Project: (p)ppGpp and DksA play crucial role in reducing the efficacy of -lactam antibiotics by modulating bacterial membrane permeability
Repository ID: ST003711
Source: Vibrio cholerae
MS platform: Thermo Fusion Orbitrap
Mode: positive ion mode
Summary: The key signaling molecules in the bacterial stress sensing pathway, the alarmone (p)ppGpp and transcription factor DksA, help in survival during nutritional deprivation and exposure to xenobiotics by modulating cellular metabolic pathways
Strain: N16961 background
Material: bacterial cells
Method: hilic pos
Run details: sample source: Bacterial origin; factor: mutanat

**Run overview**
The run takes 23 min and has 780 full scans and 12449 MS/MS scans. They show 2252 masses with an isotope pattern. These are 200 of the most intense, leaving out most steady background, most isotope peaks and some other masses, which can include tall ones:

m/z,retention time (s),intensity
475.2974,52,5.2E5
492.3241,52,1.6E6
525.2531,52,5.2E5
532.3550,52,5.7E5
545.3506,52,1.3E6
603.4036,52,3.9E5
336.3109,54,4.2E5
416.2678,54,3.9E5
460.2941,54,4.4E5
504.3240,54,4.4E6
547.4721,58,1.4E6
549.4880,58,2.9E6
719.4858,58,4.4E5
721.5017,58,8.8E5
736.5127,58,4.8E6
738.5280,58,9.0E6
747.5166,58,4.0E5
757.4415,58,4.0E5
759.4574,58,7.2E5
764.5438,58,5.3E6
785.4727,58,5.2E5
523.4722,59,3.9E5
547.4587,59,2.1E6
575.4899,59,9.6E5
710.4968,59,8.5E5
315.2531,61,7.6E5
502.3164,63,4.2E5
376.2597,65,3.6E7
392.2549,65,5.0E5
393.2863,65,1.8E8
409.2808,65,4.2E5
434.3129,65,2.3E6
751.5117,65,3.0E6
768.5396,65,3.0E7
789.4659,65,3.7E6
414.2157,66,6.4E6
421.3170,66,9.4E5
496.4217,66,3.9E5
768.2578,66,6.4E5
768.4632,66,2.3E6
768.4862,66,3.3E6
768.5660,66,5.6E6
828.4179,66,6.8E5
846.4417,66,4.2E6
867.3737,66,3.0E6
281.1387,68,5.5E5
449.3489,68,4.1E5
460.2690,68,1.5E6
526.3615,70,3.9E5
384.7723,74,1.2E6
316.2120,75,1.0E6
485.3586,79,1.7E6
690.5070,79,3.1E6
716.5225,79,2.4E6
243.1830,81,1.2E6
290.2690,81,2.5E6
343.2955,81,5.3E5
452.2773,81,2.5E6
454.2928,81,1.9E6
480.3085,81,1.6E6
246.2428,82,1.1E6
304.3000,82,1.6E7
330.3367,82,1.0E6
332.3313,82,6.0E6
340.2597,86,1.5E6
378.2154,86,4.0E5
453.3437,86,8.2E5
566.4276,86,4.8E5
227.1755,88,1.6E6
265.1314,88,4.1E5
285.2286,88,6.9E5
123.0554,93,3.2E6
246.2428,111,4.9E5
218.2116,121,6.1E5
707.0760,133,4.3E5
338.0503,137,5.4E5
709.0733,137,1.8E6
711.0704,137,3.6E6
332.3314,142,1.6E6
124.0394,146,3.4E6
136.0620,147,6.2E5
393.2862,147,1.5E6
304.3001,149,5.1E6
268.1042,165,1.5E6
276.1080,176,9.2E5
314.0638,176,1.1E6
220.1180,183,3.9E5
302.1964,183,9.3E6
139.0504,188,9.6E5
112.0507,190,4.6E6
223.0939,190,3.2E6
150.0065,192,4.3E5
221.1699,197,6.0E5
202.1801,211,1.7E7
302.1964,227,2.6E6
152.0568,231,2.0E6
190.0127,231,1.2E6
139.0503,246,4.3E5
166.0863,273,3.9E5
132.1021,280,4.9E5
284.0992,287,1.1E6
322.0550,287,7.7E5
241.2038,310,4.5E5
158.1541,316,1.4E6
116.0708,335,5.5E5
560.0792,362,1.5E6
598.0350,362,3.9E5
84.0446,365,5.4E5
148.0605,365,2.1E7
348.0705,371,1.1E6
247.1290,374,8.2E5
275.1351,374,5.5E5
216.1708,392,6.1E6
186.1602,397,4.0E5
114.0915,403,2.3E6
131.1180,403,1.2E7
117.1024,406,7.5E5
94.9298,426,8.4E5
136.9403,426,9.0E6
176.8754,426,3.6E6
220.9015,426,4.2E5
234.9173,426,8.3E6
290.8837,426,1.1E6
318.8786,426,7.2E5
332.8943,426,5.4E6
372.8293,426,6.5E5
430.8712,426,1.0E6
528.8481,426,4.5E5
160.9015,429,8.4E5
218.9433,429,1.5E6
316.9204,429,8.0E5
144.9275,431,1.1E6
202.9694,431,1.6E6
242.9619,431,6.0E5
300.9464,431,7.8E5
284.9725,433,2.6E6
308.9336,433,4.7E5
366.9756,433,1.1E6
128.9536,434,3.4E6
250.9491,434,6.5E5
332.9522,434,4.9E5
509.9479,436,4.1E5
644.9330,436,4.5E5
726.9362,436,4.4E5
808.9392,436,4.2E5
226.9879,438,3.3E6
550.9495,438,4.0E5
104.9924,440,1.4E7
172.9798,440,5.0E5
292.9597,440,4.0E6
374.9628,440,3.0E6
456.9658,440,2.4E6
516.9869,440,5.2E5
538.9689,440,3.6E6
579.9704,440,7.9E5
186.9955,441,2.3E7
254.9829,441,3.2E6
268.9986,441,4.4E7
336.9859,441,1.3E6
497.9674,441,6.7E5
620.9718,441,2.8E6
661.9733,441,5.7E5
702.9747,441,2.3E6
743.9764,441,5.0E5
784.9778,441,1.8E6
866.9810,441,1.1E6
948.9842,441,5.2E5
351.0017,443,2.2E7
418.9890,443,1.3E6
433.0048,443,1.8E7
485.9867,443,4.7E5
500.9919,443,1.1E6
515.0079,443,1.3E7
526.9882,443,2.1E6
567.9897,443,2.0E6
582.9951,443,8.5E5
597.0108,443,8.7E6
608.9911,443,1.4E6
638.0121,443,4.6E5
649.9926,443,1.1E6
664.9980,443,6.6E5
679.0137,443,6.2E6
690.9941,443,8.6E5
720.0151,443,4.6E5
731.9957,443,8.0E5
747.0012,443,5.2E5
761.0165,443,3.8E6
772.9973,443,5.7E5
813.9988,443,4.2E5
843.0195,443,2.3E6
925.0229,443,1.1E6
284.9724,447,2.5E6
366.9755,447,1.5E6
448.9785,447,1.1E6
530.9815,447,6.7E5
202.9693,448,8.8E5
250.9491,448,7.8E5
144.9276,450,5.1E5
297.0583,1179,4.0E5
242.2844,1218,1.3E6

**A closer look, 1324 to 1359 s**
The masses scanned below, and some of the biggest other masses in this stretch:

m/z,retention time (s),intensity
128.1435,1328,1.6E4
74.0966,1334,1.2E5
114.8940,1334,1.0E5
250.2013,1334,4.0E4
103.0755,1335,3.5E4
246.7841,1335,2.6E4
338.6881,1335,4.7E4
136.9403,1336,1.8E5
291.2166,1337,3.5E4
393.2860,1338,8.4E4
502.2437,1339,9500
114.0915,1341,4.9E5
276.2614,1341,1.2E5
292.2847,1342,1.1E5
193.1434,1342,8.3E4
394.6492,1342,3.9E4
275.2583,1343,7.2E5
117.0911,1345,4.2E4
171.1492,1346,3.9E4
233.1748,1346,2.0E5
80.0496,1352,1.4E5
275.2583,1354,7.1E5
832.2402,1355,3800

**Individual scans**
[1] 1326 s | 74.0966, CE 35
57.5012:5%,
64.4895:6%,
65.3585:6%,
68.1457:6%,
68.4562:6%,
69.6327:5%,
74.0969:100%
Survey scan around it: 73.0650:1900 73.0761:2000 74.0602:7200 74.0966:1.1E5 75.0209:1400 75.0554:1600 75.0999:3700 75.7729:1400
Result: Ion formula C4H12N+; adduct and structure open. This scan alone may not settle the call.

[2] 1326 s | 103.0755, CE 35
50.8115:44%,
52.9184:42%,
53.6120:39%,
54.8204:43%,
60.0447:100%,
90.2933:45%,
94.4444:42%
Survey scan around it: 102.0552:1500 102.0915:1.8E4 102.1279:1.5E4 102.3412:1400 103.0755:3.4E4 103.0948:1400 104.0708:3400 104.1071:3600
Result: Ion formula probably C5H11O2+. Possibly formed in the source. Much of the strong signal is not assigned to this ion.

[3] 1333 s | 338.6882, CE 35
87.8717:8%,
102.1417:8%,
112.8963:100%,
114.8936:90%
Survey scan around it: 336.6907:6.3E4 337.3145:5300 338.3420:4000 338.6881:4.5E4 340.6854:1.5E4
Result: Likely inorganic or metal-containing ion.

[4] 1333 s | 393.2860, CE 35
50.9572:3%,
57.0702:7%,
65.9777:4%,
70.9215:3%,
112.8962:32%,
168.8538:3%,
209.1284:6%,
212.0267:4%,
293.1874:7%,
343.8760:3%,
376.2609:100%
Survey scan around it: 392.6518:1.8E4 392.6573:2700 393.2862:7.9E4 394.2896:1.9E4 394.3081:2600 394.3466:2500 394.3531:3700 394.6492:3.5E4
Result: Ion formula probably C21H37N4O3+. This scan alone may not settle the call.
Fragment ions: 376.2609 C21H34N3O3+ loss of NH3; 293.1874 C16H25N2O3+ loss of C5H12N2; 57.0702 C4H9+

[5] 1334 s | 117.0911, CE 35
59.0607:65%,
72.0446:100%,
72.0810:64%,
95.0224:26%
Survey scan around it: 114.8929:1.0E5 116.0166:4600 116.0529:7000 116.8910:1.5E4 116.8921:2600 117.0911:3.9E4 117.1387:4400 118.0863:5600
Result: Ion formula C6H13O2+; adduct and structure open. Possibly formed in the source. Much of the strong signal is not assigned to this ion.

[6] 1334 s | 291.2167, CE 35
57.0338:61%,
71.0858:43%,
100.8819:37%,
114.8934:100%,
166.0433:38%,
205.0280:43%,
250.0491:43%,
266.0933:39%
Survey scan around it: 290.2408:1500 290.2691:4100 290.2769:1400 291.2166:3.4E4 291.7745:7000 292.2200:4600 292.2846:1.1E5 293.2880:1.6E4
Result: Ion formula probably C15H31O5+. Much of the strong signal is not assigned to this ion.

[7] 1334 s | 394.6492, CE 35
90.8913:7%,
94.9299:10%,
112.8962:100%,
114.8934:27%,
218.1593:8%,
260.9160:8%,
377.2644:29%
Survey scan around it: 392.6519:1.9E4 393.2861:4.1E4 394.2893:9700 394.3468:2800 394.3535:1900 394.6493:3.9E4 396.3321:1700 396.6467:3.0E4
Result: Likely inorganic or metal-containing ion. This scan alone may not settle the call.

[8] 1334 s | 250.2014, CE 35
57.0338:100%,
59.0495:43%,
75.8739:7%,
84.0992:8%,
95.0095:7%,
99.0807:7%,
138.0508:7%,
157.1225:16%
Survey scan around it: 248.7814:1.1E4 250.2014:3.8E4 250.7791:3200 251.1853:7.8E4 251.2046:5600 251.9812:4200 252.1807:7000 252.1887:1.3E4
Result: Ion formula probably C12H28NO4+.
Fragment ions: 157.1225 C9H17O2+; 99.0807 C6H11O+; 59.0495 C3H7O+ loss of C9H21NO3; 57.0338 C3H5O+
Possible structures for C12H24O4 [M+NH4]+ (probability): C=CCOCC(C)OCC(C)OCC(C)O, p=31%; 2-[2-(2-prop-2-enoxypropoxy)propoxy]propan-1-ol, C=CCOC(C)COC(C)COC(C)CO, p=5%; something else, p=64%

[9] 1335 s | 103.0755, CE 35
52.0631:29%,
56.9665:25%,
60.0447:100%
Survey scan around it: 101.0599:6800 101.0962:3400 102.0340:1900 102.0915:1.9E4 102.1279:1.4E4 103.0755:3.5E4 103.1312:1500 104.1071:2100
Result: Ion C5H11O2+, likely [M+H]+ of C5H10O2; structure open. Much of the strong signal is not assigned to this ion.

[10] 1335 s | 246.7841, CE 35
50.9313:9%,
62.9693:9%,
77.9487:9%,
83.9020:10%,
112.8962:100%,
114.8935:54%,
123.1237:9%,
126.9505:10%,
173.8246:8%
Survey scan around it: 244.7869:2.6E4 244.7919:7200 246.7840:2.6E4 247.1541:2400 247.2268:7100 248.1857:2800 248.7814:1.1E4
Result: Likely inorganic or metal-containing ion. This scan alone may not settle the call.

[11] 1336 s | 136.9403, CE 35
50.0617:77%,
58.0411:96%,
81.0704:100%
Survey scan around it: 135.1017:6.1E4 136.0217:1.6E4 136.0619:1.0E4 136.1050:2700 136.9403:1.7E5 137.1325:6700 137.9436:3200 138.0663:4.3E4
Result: Likely inorganic or metal-containing ion. This scan alone may not settle the call.

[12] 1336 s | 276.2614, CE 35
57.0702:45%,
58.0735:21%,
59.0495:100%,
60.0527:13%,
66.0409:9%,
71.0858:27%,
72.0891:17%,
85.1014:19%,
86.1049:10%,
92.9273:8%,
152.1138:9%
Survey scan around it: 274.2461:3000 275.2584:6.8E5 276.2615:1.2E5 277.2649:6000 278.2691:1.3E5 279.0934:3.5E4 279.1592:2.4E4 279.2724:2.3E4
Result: Ion C16H35O3+, likely [M+H]+ of C16H34O3; structure open. The selected precursor is its M+1 isotope peak.

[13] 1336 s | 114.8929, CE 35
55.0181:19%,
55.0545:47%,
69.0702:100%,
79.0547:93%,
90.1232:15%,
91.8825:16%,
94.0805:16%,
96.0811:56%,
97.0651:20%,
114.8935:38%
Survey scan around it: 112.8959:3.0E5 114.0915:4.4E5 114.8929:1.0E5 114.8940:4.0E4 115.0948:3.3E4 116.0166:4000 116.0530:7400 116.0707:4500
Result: No formula scored well. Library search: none.

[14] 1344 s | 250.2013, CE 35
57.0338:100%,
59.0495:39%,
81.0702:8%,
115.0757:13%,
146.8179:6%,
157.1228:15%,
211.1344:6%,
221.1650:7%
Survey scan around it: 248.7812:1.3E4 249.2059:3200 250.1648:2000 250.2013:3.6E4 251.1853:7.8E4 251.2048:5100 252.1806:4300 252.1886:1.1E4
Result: Ion formula probably C12H28NO4+.
Fragment ions: 157.1228 C9H17O2+; 115.0757 C6H11O2+; 81.0702 C6H9+; 59.0495 C3H7O+ loss of C9H21NO3; 57.0338 C3H5O+

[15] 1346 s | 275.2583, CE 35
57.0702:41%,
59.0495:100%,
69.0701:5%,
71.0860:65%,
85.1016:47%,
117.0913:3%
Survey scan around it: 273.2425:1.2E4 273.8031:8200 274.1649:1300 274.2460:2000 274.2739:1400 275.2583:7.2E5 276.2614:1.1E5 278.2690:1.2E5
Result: Ion C16H35O3+, likely [M+H]+ of C16H34O3; structure open.
Fragment ions: 85.1016 C6H13+ loss of C10H22O3; 71.0860 C5H11+; 69.0701 C5H9+; 59.0495 C3H7O+; 57.0702 C4H9+
Possible structures for C16H34O3 [M+H]+ (probability): 1-(1-decoxypropan-2-yloxy)propan-2-ol, CCCCCCCCCCOCC(C)OCC(C)O, p=11%; CC(C)CCCC(C)CCOCC(C)OCC(C)O (in silico), p=8%; something else, p=81%

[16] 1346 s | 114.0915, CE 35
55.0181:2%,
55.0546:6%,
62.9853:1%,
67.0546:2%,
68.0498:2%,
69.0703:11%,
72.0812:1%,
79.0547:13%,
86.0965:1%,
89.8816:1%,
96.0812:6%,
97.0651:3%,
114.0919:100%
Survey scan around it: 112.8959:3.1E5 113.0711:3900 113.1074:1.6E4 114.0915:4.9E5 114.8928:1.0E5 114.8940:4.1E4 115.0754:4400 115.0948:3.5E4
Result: Ion formula C6H12NO+; adduct and structure open.
Fragment ions: 114.0919 precursor; 97.0651 C6H9O+ loss of NH3; 96.0812 C6H10N+ loss of H2O; 86.0965 C5H12N+ loss of CO; 79.0547 C6H7+ loss of H2O + NH3; 72.0812 C4H10N+ loss of C2H2O; 69.0703 C5H9+ loss of CH3NO; 68.0498 C4H6N+ loss of C2H6O; 67.0546 C5H7+ loss of CH5NO; 55.0546 C4H7+ loss of C2H5NO; 55.0181 C3H3O+ loss of C3H9N

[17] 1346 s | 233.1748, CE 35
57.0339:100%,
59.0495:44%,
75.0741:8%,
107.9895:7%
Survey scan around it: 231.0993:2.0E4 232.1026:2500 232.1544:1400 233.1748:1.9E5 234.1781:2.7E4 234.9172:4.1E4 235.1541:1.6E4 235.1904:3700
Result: Ion formula C12H25O4+; adduct and structure open.
Fragment ions: 59.0495 C3H7O+ loss of C9H18O3; 57.0339 C3H5O+ loss of C9H20O3
Possible structures (probability): 3-[3-(3-prop-2-enoxypropoxy)propoxy]propan-1-ol, C=CCOCCCOCCCOCCCO as [M+H]+, p=14%; Tetrapropylene glycol, CC(O)COC(C)COC(C)COC(C)CO as [M+H-H2O]+, p=6%; something else, p=80%

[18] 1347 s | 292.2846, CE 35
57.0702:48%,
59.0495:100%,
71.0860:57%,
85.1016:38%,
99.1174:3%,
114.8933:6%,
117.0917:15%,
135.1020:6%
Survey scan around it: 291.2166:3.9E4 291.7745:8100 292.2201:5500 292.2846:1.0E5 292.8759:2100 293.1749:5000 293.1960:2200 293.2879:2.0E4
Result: Ion C16H38NO3+, likely [M+NH4]+ of C16H34O3; structure open.
Fragment ions: 135.1020 C6H15O3+ loss of C10H23N; 117.0917 C6H13O2+; 85.1016 C6H13+; 71.0860 C5H11+; 59.0495 C3H7O+; 57.0702 C4H9+

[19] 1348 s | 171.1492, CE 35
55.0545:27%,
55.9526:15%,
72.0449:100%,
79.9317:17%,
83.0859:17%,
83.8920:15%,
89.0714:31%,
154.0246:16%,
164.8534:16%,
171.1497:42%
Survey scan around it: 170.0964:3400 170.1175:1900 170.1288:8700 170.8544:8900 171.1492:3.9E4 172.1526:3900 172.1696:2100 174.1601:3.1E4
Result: Ion C9H19N2O+, likely [M+H]+ of C9H18N2O; structure open.
Fragment ions: 171.1497 precursor; 89.0714 C3H9N2O+ loss of C6H10; 83.0859 C6H11+ loss of C3H8N2O; 72.0449 C3H6NO+ loss of C6H13N; 55.0545 C4H7+ loss of C5H12N2O
Possible structures for C9H18N2O [M+H]+ (probability): 3-Cyclohexyl-1,1-dimethylurea, CN(C)C(=O)NC1CCCCC1, p=25%; something else, p=75%

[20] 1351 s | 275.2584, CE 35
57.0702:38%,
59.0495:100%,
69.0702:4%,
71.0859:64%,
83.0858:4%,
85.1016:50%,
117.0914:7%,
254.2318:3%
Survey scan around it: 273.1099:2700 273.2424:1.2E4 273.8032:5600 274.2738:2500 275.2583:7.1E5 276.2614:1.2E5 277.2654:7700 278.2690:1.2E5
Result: Ion C16H35O3+, likely [M+H]+ of C16H34O3; structure open.
Fragment ions: 117.0914 C6H13O2+ loss of C10H22O; 85.1016 C6H13+ loss of C10H22O3; 83.0858 C6H11+; 71.0859 C5H11+; 59.0495 C3H7O+; 57.0702 C4H9+
Possible structures for C16H34O3 [M+H]+ (probability): 1-(1-decoxypropan-2-yloxy)propan-2-ol, CCCCCCCCCCOCC(C)OCC(C)O, p=11%; CC(C)CCCC(C)CCOCC(C)OCC(C)O (in silico), p=8%; something else, p=81%

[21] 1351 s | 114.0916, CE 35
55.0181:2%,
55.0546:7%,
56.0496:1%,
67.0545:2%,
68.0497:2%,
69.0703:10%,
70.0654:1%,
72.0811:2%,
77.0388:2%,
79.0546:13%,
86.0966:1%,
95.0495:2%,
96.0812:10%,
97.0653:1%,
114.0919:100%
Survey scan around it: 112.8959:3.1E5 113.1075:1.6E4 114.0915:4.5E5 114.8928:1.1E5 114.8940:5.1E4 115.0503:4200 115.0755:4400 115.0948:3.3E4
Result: Ion formula C6H12NO+; adduct and structure open.
Fragment ions: 114.0919 precursor; 97.0653 C6H9O+ loss of NH3; 96.0812 C6H10N+ loss of H2O; 86.0966 C5H12N+ loss of CO; 79.0546 C6H7+ loss of H2O + NH3; 72.0811 C4H10N+ loss of C2H2O; 70.0654 C4H8N+ loss of C2H4O; 69.0703 C5H9+ loss of CH3NO; 68.0497 C4H6N+ loss of C2H6O; 67.0545 C5H7+ loss of CH5NO; 56.0496 C3H6N+ loss of C3H6O; 55.0546 C4H7+ loss of C2H5NO; 55.0181 C3H3O+ loss of C3H9N

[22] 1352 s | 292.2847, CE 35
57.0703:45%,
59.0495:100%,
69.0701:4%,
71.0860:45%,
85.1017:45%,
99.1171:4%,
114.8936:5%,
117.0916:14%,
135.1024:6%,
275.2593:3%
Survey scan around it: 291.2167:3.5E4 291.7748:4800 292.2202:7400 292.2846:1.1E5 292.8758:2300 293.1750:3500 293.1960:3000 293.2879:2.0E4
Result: Ion C16H38NO3+, likely [M+NH4]+ of C16H34O3; structure open.
Fragment ions: 135.1024 C6H15O3+ loss of C10H23N; 117.0916 C6H13O2+; 99.1171 C7H15+; 85.1017 C6H13+; 71.0860 C5H11+; 69.0701 C5H9+; 59.0495 C3H7O+; 57.0703 C4H9+

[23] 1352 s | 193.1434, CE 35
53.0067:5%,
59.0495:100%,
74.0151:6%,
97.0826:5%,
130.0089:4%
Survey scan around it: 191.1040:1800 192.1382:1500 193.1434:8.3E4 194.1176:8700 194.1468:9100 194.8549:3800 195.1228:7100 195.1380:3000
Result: Ion formula C9H21O4+; adduct and structure open.
Fragment ions: 59.0495 C3H7O+ loss of C6H14O3

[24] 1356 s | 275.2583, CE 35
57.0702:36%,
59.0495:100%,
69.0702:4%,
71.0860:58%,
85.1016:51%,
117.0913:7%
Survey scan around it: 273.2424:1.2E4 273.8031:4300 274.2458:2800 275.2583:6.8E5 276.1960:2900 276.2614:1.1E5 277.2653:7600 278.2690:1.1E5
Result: Ion C16H35O3+, likely [M+H]+ of C16H34O3; structure open.
Fragment ions: 117.0913 C6H13O2+ loss of C10H22O; 85.1016 C6H13+ loss of C10H22O3; 71.0860 C5H11+; 69.0702 C5H9+; 59.0495 C3H7O+; 57.0702 C4H9+
Possible structures for C16H34O3 [M+H]+ (probability): 1-(1-decoxypropan-2-yloxy)propan-2-ol, CCCCCCCCCCOCC(C)OCC(C)O, p=11%; CC(C)CCCC(C)CCOCC(C)OCC(C)O (in silico), p=8%; something else, p=81%

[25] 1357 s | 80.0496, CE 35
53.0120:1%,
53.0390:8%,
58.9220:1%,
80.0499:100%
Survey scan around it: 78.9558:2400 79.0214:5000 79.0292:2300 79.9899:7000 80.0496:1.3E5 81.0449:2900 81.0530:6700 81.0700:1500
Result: Ion formula C5H6N+; adduct and structure open.
Fragment ions: 80.0499 precursor; 53.0390 C4H5+ loss of HCN

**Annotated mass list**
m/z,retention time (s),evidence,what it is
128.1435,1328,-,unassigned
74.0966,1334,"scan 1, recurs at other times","probably C4H12N+ (perhaps background, or a peak's tail)"
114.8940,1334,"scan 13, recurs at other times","unassigned (perhaps background, or a peak's tail)"
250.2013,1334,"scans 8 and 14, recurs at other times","tentatively C12H28NO4+ (perhaps background, or a peak's tail)"
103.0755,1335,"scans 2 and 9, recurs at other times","probably C5H10O2 [M+H]+ (the spectrum may be mixed) (perhaps background, or a peak's tail)"
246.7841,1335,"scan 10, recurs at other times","probably an inorganic or metal-containing ion (perhaps background, or a peak's tail)"
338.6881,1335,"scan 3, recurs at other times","probably an inorganic or metal-containing ion (perhaps background, or a peak's tail)"
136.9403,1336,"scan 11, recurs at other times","probably an inorganic or metal-containing ion (perhaps background, or a peak's tail)"
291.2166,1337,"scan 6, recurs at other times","tentatively C15H31O5+ (the spectrum may be mixed) (perhaps background, or a peak's tail)"
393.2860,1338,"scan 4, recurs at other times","tentatively C21H37N4O3+ (perhaps background, or a peak's tail)"
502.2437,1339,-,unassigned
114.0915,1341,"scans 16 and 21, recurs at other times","C6H12NO+ (perhaps background, or a peak's tail)"
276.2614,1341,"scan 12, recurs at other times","perhaps an isotope peak of C16H35O3+ (perhaps background, or a peak's tail)"
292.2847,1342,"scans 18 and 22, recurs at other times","probably C16H34O3 [M+NH4]+ (perhaps background, or a peak's tail)"
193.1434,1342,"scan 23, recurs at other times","C9H21O4+ (perhaps background, or a peak's tail)"
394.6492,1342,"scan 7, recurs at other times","probably an inorganic or metal-containing ion (perhaps background, or a peak's tail)"
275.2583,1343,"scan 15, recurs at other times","probably C16H34O3 [M+H]+ (perhaps background, or a peak's tail)"
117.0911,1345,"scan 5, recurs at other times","probably C6H13O2+ (the spectrum may be mixed) (perhaps background, or a peak's tail)"
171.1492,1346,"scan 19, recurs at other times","probably C9H18N2O [M+H]+ (perhaps background, or a peak's tail)"
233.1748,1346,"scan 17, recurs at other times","C12H25O4+ (perhaps background, or a peak's tail)"
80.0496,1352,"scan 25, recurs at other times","C5H6N+ (perhaps background, or a peak's tail)"
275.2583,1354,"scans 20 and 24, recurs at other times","probably C16H34O3 [M+H]+ (perhaps background, or a peak's tail)"
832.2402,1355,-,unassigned